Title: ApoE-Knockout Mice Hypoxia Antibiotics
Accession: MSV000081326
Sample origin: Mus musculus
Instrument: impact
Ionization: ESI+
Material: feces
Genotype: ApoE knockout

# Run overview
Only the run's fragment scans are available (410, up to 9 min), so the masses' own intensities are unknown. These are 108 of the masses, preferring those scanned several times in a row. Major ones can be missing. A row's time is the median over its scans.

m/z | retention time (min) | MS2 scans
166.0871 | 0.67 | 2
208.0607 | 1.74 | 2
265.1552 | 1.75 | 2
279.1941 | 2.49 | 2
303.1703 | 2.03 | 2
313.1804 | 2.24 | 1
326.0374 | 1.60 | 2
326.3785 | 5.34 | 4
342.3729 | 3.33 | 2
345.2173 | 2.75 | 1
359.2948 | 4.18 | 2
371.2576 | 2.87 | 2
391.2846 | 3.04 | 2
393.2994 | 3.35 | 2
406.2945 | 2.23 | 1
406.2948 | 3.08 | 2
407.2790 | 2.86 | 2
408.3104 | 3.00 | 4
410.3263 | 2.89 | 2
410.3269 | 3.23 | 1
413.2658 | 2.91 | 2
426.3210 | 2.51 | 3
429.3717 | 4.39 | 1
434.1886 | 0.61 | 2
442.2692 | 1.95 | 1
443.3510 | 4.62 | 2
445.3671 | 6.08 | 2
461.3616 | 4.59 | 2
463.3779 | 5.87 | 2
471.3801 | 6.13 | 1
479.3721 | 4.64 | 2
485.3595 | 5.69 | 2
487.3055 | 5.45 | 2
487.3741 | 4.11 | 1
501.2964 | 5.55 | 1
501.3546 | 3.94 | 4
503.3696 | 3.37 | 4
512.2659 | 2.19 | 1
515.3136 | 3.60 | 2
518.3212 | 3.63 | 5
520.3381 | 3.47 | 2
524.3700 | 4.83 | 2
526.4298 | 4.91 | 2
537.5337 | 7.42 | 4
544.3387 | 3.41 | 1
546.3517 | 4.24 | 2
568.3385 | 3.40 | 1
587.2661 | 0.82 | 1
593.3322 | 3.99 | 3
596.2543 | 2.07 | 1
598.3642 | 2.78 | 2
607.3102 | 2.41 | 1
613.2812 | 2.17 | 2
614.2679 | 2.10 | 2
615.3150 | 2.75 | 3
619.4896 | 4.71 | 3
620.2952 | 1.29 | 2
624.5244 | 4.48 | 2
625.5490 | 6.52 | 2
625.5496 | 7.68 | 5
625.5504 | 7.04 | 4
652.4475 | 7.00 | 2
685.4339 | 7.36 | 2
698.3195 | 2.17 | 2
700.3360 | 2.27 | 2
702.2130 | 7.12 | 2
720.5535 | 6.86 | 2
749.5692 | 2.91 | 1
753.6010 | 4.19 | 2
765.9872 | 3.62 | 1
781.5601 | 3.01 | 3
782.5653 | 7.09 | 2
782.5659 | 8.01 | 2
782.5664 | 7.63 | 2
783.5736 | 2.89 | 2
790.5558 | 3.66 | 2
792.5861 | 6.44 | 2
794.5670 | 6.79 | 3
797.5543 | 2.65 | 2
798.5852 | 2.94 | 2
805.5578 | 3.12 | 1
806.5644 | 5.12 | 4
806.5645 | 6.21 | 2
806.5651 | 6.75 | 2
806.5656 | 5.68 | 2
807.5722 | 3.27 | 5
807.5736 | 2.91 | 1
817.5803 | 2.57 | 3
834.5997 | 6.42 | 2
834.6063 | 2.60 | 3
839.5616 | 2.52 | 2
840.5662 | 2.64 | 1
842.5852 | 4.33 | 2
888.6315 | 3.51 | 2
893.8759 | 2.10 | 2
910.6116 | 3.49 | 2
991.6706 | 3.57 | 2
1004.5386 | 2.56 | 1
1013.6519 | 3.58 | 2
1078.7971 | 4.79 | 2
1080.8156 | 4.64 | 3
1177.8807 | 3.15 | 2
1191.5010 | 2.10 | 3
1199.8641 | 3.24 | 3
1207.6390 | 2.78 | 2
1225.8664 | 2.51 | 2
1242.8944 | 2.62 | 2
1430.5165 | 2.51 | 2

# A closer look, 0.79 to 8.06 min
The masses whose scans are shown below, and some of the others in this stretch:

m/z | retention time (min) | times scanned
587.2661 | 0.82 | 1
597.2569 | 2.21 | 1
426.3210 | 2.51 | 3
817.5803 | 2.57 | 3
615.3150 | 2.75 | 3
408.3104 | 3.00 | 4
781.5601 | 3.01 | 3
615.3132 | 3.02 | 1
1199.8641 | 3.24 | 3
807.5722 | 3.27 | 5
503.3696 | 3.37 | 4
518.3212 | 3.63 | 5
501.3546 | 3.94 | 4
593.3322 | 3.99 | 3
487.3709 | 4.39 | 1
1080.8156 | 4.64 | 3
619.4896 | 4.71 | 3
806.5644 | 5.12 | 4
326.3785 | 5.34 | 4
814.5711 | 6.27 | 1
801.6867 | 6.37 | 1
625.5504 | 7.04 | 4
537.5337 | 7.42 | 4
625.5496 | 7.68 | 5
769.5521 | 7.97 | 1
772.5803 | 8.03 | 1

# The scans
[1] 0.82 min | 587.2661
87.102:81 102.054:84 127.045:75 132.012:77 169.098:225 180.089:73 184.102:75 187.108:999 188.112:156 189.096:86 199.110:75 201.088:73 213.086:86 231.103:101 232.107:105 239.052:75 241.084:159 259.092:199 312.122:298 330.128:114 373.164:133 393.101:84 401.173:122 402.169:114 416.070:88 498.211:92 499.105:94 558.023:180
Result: Ion C24H39N6O11+, likely [M+H]+ of C24H38N6O11; structure open. Likely class: Polypeptides. This scan alone may not settle the call.
Peak assignments:
- 169.098 = C8H13N2O2+
- 180.089 = C7H10N5O+
- 187.108 = C8H15N2O3+
- 199.110 = C9H15N2O3+
- 231.103 = C14H15O3+
- 393.101 = C11H17N6O10+
- 401.173 = C21H25N2O6+
- 416.070 = C13H14N5O11+
- 498.211 = C22H32N3O10+ (loss of C2H7N3O)
Chance of each structure for C24H38N6O11 [M+H]+:
- CC(NC(=O)C1CCCN1C(=O)C(C)NC(=O)C(C)NC(=O)C(CCC(=O)O)NC(=O)C(N)CCC(=O)O)C(=O)O (in silico): 0.16
- none of these: 0.84

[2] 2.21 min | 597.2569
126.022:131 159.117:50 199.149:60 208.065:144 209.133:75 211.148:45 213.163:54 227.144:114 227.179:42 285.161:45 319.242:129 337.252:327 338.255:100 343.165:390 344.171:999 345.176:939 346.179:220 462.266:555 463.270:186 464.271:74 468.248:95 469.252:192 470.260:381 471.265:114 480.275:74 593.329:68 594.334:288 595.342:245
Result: Tentative composition C27H46KN2O8S+.
Peak assignments:
- 126.022 = C2H8NO3S+
- 159.117 = C12H15+
- 199.149 = C15H19+
- 208.065 = C7H14NO4S+
- 213.163 = C16H21+
- 227.144 = C16H19O+
- 227.179 = C17H23+
- 344.171 = C16H26NO7+
- 470.260 = C24H40NO6S+
Chance of each structure for C27H46N2O8S [M+K]+:
- CC(CCC(=O)NCCS(=O)(=O)O)C1CCC2C3C(O)CC4CC(OC(N)=O)CCC4(C)C3CC(O)C12C (in silico): 0.17
- none of these: 0.83

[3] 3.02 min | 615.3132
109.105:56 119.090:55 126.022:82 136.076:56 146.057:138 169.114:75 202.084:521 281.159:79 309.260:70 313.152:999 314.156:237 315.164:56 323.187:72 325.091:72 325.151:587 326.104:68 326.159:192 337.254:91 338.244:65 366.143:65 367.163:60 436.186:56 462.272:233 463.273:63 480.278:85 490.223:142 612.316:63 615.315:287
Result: Tentative composition C33H44N4NaO6+. Likely class: Tetrapyrroles and derivatives.
Peak assignments:
- 136.076 = C8H10NO+
- 309.260 = C23H33+
- 315.164 = C11H24N4NaO5+
- 326.104 = C18H16NO5+
- 615.315 = precursor
Chance of each structure for C33H44N4O6 [M+Na]+:
- Urobilinogen, CCC1=C(C)C(Cc2[nH]c(Cc3[nH]c(CC4NC(=O)C(C)=C4CC)c(C)c3CCC(=O)O)c(CCC(=O)O)c2C)NC1=O: 0.47
- none of these: 0.53

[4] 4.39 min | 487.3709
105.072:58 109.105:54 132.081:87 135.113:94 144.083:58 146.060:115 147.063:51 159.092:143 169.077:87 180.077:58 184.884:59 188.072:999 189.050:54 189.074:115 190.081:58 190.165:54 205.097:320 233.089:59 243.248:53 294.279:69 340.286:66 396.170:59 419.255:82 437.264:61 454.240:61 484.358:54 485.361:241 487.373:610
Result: Fragments with one fitting formula: 135.113 C5H15N2O2+, 132.081 C9H10N+.

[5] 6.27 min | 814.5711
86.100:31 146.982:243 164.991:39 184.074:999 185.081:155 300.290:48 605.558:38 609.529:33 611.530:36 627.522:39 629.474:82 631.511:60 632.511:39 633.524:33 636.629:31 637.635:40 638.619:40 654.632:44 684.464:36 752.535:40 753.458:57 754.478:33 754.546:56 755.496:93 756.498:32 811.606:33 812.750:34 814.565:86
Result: Tentative composition C46H82NNaO7P+. This spectrum alone may not be enough to confirm it.
Peak assignments:
- 146.982 = C2H5NaO4P+
- 185.081 = C9H13O4+
- 300.290 = C18H38NO2+
- 637.635 = C45H81O+
- 755.496 = C43H73NaO7P+ (loss of C3H9N)
- 814.565 = precursor

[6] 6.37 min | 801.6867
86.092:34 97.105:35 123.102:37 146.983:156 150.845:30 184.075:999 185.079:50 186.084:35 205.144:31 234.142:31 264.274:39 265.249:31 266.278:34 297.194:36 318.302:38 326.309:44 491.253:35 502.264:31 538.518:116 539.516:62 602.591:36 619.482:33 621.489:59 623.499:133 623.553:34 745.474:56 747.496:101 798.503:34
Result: Tentatively the lipid SM 41:1;O2 (C46H93N2O6P, [M+H]+).
Peak assignments:
- 326.309 = C20H40NO2+
- 538.518 = C34H68NO3+
- 539.516 = C33H67N2O3+

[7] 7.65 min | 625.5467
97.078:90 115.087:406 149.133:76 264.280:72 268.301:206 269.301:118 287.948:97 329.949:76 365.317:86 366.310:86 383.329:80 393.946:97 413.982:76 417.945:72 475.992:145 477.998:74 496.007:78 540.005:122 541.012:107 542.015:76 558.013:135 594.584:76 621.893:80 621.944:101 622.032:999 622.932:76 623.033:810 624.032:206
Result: The ion is C37H73N2O5+. Much of the strong signal is not assigned to this ion.

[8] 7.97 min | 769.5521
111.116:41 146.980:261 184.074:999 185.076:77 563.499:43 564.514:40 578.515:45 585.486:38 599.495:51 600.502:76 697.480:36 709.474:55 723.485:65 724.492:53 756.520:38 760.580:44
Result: Tentative composition C43H79NO8P+.

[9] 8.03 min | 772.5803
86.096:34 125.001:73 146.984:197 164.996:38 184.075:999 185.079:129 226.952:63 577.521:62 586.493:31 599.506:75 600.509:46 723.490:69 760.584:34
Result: Ion C43H83NO8P+, likely [M+H]+ of C43H82NO8P; structure open. Likely class: Glycerophospholipids.
Peak assignments:
- 125.001 = C2H6O4P+
- 146.984 = C4H4O4P+
- 577.521 = C37H69O4+
- 600.509 = C35H71NO4P+

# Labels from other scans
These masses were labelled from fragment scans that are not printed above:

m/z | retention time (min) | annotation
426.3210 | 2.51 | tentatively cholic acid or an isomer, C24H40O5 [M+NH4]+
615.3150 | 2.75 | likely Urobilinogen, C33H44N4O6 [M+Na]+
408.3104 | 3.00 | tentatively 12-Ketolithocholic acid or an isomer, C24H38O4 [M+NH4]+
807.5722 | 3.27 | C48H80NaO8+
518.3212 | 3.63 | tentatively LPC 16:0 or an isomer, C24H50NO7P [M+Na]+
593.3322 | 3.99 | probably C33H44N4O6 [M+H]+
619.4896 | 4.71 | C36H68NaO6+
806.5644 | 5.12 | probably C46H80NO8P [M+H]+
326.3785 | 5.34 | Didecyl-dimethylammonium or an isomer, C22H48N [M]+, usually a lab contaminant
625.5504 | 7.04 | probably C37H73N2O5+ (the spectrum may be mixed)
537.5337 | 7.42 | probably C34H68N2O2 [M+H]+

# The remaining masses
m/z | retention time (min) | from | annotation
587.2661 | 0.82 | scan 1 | probably C24H38N6O11 [M+H]+
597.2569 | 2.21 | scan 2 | tentatively C27H46KN2O8S+
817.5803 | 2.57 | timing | probably [2M+H]+ of the molecule that gives 426.3210 (tentatively cholic acid or an isomer)
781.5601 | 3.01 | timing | probably [2M+H]+ of the molecule that gives 408.3104 (tentatively 12-Ketolithocholic acid or an isomer)
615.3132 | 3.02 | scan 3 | tentatively C33H44N4NaO6+
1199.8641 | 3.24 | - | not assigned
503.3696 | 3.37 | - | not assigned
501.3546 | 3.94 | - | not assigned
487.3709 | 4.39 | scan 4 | not assigned
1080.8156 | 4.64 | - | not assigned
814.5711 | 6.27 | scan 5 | tentatively C46H82NNaO7P+
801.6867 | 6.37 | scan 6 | tentatively SM 41:1;O2, C46H93N2O6P [M+H]+
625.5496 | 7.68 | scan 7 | probably C37H73N2O5+ (the spectrum may be mixed)
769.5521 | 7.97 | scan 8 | perhaps an isotope peak of C43H79NO8P+
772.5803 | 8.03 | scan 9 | probably C43H82NO8P [M+H]+

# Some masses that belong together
- At 2.51 min, 2 masses probably come from one molecule, tentatively cholic acid or an isomer (C24H40O5): 426.3210 [M+NH4]+ and 817.5803 [2M+H]+.
- At 3.00 min, 2 masses probably come from one molecule, tentatively 12-Ketolithocholic acid or an isomer (C24H38O4): 408.3104 [M+NH4]+ and 781.5601 [2M+H]+.